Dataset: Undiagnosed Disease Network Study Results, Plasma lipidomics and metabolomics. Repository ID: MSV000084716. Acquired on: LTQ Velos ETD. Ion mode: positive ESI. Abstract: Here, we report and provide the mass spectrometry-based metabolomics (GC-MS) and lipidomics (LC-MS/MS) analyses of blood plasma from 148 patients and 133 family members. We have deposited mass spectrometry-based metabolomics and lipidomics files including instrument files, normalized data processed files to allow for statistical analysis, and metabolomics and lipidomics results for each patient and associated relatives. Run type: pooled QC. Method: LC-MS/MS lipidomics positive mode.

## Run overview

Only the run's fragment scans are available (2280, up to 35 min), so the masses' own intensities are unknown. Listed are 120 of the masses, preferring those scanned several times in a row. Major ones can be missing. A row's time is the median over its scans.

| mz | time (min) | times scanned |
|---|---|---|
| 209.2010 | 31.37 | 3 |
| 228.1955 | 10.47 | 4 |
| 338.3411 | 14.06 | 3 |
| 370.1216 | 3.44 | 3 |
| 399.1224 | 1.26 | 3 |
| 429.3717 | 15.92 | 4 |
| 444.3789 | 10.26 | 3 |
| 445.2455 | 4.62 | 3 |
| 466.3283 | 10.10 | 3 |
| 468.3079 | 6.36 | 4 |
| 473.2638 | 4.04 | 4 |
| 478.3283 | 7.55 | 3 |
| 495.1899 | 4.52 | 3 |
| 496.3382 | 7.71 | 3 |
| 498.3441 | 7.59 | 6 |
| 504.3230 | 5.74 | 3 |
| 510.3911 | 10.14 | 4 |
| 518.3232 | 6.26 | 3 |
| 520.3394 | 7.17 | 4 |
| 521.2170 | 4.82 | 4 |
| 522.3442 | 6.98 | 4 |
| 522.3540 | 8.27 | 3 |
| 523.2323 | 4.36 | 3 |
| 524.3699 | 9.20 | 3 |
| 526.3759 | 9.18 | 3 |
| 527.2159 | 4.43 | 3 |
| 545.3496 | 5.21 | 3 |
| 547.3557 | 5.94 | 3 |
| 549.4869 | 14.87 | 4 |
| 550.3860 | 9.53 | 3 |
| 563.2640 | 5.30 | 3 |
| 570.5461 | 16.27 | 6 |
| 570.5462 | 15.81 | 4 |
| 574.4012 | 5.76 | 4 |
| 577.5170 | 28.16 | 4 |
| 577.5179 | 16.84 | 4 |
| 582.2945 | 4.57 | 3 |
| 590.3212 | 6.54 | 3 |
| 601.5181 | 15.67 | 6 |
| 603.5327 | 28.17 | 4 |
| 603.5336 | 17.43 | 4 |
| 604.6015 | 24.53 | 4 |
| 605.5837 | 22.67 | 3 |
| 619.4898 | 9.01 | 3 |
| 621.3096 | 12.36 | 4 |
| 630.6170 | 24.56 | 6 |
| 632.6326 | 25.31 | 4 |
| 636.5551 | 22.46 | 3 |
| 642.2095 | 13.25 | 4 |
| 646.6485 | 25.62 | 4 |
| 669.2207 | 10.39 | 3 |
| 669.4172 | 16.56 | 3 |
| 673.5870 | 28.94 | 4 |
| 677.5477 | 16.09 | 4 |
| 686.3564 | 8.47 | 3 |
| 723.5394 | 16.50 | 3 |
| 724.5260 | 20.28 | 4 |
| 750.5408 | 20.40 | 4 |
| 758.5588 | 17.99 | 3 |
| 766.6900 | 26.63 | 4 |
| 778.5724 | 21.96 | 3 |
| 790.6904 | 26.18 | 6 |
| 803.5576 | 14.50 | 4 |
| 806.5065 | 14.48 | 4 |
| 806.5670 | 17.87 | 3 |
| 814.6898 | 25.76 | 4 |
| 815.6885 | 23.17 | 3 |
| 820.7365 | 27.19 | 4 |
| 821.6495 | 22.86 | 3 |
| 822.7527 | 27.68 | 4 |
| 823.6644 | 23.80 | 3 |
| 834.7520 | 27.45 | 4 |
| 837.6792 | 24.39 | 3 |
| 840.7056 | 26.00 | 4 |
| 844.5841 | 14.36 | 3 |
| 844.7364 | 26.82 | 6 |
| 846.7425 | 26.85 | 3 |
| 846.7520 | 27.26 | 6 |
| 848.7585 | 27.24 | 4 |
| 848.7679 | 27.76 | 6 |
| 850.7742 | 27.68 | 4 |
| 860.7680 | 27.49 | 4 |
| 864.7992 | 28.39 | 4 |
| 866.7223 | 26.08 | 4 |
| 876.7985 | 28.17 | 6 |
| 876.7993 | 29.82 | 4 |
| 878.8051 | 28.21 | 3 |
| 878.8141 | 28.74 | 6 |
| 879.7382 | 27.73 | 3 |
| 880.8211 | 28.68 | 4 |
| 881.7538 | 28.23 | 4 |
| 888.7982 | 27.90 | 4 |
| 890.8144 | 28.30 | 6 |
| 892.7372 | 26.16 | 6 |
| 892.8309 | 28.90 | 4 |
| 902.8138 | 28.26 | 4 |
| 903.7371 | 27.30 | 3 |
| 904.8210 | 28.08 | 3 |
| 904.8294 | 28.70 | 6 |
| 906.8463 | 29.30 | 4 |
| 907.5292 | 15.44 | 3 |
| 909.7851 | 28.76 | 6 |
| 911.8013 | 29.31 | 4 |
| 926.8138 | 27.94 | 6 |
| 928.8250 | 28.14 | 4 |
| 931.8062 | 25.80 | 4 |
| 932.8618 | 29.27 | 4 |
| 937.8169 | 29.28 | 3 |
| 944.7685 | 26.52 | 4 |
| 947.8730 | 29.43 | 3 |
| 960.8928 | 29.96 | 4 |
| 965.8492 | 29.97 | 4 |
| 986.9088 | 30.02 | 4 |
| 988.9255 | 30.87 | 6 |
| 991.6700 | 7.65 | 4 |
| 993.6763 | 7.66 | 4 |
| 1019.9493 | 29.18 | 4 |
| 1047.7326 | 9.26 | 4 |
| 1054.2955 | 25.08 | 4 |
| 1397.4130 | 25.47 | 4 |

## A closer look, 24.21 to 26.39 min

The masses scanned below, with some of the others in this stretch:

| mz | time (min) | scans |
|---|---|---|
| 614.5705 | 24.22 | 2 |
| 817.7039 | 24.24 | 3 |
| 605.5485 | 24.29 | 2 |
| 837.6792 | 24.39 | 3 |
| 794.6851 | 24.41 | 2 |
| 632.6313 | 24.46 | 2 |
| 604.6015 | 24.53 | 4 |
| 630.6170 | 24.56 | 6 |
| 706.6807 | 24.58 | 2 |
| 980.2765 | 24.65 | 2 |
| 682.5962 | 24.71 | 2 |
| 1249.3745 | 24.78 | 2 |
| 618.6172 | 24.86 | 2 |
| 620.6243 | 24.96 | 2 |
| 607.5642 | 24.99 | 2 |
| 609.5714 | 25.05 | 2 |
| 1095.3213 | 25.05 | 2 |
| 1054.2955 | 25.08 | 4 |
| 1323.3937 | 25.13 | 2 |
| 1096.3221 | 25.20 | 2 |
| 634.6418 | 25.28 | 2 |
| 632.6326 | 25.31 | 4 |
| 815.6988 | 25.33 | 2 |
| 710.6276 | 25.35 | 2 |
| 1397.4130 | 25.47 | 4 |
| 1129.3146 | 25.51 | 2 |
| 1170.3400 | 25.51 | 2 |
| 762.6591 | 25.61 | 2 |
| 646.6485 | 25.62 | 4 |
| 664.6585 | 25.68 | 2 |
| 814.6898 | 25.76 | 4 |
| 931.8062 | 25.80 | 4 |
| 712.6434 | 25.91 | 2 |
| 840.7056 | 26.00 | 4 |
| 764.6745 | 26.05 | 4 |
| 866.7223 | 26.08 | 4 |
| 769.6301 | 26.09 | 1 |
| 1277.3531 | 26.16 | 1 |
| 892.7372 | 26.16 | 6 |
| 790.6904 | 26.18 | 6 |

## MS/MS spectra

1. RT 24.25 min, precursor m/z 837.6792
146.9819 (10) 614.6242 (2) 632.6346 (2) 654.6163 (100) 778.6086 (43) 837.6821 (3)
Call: Probably SM 42:1;O2, C47H95N2O6P, as [M+Na]+.
Peak assignments: 837.6821 = C47H95N2NaO6P+ precursor | 778.6086 = C44H86NNaO6P+ loss of C3H9N | 146.9819 = C2H5NaO4P+

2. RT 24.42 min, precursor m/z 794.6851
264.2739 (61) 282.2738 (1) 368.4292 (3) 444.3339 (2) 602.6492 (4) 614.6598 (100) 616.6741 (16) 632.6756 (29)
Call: Probably HexCer 42:1;O2, C48H93NO8, as [M+H-H2O]+.
Peak assignments: 616.6741 = C43H86N+ loss of C5H6O7 | 614.6598 = C43H84N+ loss of C5H8O7

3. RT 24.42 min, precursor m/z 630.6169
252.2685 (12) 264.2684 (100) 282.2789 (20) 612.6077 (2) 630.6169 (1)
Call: A weak lead: Cer 42:2;O2, C42H81NO3, [M+H-H2O]+.
Peak assignments: 630.6169 = C42H80NO2+ precursor | 282.2789 = C18H36NO+ | 264.2684 = C18H34N+ | 252.2685 = C17H34N+

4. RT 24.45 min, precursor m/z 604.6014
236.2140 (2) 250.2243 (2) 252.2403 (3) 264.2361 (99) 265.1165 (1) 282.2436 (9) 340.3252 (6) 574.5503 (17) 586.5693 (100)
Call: Ion formula C40H78NO2+; adduct and structure open. This scan alone may not settle the call.

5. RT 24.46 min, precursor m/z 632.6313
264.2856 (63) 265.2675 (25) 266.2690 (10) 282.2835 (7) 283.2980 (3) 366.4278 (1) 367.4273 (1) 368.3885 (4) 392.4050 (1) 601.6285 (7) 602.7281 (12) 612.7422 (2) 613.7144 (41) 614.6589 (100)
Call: Ion formula C42H82NO2+; adduct and structure open. This scan alone may not settle the call. Much of the strong signal is not assigned to this ion.

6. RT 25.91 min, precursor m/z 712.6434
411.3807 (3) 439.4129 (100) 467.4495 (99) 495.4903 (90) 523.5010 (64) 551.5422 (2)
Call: Best ion formula, uncertain: C43H86NO6+. This scan alone may not settle the call.

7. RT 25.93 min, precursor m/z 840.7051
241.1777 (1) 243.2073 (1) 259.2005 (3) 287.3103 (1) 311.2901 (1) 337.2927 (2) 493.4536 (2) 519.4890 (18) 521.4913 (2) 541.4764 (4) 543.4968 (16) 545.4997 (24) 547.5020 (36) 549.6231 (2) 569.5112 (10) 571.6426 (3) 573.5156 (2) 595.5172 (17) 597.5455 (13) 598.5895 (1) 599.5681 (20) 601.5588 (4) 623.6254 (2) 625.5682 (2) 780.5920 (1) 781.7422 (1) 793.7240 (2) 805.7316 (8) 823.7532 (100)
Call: Best ion formula, uncertain: C53H94NO6+. Much of the strong signal is not assigned to this ion.

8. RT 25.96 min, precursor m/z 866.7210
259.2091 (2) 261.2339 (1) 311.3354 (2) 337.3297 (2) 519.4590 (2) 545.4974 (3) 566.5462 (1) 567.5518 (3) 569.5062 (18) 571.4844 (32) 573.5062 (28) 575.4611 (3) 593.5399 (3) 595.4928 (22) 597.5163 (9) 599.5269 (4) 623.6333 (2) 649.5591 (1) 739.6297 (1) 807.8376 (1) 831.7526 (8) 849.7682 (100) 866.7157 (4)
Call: Ion formula C55H96NO6+; adduct and structure open. This scan alone may not settle the call. Much of the strong signal is not assigned to this ion.

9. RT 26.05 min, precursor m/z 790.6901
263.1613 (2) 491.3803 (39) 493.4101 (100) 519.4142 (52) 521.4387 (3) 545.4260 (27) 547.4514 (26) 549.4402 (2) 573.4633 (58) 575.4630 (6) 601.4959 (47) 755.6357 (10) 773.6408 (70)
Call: Ion formula C49H92NO6+; adduct and structure open. Much of the strong signal is not assigned to this ion.

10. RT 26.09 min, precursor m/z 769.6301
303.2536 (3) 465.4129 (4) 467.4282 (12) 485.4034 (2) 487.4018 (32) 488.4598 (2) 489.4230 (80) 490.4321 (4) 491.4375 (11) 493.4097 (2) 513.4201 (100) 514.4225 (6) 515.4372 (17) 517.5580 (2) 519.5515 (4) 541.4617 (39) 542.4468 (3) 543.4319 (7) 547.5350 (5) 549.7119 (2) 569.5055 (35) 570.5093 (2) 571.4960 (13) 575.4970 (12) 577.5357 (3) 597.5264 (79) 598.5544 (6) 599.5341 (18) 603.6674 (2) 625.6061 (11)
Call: Ion formula C47H86NaO6+; adduct and structure open. This scan alone may not settle the call.

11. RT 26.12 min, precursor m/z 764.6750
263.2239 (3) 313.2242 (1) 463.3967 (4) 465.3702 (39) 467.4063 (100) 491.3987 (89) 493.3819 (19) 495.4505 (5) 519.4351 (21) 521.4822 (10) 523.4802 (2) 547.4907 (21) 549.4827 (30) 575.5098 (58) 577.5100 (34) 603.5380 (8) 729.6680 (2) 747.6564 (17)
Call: Ion formula C47H90NO6+; adduct and structure open.

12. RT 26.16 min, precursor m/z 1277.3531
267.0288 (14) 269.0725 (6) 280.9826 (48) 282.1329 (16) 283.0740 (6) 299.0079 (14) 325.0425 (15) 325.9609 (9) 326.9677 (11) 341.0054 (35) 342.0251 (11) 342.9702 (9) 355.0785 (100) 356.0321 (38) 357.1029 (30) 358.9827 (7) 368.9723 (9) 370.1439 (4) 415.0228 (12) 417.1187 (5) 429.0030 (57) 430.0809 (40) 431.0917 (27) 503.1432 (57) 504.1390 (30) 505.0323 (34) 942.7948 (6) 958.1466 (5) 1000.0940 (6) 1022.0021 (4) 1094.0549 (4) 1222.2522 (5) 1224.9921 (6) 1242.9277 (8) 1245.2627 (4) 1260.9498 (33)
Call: Reads as siloxane background ion. This scan alone may not settle the call.

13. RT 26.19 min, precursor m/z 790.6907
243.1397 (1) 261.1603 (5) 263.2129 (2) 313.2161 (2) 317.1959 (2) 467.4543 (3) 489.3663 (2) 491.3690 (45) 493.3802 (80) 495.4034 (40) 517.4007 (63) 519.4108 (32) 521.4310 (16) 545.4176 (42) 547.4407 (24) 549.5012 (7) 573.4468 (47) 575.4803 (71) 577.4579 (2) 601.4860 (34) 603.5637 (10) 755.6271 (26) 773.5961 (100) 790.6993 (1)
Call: Best ion formula, uncertain: C49H92NO6+. Much of the strong signal is not assigned to this ion.

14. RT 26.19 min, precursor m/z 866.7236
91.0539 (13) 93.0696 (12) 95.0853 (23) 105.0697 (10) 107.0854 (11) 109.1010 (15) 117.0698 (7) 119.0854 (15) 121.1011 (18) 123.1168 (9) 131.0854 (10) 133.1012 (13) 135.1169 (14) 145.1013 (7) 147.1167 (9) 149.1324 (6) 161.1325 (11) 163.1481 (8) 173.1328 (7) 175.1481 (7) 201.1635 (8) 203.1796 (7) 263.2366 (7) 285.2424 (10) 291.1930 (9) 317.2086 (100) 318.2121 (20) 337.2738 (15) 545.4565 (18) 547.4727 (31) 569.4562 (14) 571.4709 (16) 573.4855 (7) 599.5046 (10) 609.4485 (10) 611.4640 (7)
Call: Ion formula C55H96NO6+; adduct and structure open.
Peak assignments: 611.4640 = C39H63O5+ | 609.4485 = C39H61O5+ | 599.5046 = C39H67O4+ | 573.4855 = C37H65O4+ | 571.4709 = C37H63O4+ | 569.4562 = C37H61O4+ | 547.4727 = C35H63O4+ | 545.4565 = C35H61O4+ | 337.2738 = C21H37O3+ | 285.2424 = C17H33O3+ | 263.2366 = C18H31O+ | 203.1796 = C15H23+ | 201.1635 = C15H21+ | 175.1481 = C13H19+ | 173.1328 = C13H17+ | 163.1481 = C12H19+ | 161.1325 = C12H17+ | 149.1324 = C11H17+ | 147.1167 = C11H15+ | 145.1013 = C11H13+ | 135.1169 = C10H15+ | 133.1012 = C10H13+ | 131.0854 = C10H11+ | 123.1168 = C9H15+ | 121.1011 = C9H13+ | 119.0854 = C9H11+ | 117.0698 = C9H9+ | 109.1010 = C8H13+ | 107.0854 = C8H11+ | 105.0697 = C8H9+ | 95.0853 = C7H11+ | 93.0696 = C7H9+ | 91.0539 = C7H7+

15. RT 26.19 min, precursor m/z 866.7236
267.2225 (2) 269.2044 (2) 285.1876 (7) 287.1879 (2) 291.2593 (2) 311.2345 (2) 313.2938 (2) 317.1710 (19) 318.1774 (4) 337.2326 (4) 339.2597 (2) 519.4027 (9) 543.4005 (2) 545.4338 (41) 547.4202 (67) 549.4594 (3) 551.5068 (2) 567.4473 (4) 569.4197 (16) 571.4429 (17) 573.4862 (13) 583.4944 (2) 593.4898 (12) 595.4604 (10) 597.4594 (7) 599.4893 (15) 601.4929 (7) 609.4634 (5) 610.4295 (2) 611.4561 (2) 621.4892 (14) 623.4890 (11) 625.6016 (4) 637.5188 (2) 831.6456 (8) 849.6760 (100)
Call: Best ion formula, uncertain: C55H96NO6+. This scan alone may not settle the call.

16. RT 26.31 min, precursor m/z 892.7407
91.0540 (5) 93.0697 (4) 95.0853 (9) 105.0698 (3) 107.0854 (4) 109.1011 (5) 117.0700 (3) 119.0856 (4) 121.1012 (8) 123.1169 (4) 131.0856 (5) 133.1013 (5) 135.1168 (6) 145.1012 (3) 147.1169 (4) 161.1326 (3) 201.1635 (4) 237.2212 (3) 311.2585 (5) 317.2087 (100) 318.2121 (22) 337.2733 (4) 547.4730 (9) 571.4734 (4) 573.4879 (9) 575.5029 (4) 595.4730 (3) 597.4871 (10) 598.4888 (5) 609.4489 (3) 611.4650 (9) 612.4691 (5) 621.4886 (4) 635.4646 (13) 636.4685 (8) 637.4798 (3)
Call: Ion formula C57H98NO6+; adduct and structure open.

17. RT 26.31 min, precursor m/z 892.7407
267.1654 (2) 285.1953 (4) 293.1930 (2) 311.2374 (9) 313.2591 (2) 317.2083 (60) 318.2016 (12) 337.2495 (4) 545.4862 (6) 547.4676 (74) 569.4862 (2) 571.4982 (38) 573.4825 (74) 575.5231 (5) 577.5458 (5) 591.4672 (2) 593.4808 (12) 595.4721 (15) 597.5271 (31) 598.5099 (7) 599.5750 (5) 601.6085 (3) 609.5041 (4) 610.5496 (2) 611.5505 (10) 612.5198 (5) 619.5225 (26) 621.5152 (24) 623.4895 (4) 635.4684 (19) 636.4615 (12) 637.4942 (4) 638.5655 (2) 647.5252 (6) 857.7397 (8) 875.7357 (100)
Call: Best ion formula, uncertain: C57H98NO6+. This scan alone may not settle the call.

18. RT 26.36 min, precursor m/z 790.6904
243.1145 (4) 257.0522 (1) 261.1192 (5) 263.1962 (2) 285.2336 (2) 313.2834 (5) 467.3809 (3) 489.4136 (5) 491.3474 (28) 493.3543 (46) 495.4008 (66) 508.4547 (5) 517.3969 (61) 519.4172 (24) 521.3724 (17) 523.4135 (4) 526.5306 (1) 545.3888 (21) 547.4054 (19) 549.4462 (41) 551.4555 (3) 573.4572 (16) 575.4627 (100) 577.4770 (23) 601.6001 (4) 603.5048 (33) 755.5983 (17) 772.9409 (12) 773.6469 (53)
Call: Ion formula C49H92NO6+; adduct and structure open. This scan alone may not settle the call.

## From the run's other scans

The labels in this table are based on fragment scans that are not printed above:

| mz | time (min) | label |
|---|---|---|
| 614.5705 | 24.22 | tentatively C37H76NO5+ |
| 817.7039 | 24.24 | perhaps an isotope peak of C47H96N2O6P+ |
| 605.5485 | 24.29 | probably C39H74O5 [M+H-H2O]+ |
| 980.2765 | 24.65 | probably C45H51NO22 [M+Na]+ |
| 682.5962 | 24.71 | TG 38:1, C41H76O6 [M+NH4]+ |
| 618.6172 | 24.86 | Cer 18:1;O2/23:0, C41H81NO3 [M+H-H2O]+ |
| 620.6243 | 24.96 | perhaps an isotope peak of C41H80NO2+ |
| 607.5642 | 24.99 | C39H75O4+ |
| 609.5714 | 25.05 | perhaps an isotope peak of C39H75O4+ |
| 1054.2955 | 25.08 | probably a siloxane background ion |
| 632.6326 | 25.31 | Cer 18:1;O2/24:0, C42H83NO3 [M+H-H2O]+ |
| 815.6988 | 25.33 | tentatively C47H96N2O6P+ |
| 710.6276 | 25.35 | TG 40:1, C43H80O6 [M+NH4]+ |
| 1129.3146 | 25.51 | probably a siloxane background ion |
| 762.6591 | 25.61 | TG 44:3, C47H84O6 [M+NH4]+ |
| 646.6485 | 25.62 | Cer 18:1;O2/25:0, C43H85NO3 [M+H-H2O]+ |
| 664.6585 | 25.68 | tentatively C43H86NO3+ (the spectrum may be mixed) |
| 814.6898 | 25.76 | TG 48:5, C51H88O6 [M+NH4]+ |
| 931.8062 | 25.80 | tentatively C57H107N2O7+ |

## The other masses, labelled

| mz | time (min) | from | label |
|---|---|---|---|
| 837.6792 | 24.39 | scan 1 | likely SM 42:1;O2, C47H95N2O6P [M+Na]+ |
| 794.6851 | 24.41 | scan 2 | likely HexCer 42:1;O2, C48H93NO8 [M+H-H2O]+ |
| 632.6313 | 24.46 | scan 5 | probably C42H82NO2+ (the spectrum may be mixed) |
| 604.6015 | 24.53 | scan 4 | probably C40H78NO2+ |
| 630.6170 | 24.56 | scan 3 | tentatively Cer 42:2;O2, C42H81NO3 [M+H-H2O]+ |
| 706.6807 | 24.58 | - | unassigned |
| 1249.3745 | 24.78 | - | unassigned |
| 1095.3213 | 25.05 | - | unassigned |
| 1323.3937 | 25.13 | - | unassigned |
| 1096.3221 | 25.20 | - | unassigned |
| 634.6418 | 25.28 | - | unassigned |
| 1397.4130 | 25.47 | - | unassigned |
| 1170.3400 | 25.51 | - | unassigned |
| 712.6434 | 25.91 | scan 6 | tentatively C43H86NO6+ |
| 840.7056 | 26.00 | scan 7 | tentatively C53H94NO6+ (the spectrum may be mixed) |
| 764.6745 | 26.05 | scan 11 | probably C47H90NO6+ |
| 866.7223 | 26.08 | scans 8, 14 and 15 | probably C55H96NO6+ (the spectrum may be mixed) |
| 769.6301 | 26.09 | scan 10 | probably C47H86NaO6+ |
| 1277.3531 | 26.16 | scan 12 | probably a siloxane background ion |
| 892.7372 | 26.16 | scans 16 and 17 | probably C57H98NO6+ |
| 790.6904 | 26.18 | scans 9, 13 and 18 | probably C49H92NO6+ (the spectrum may be mixed) |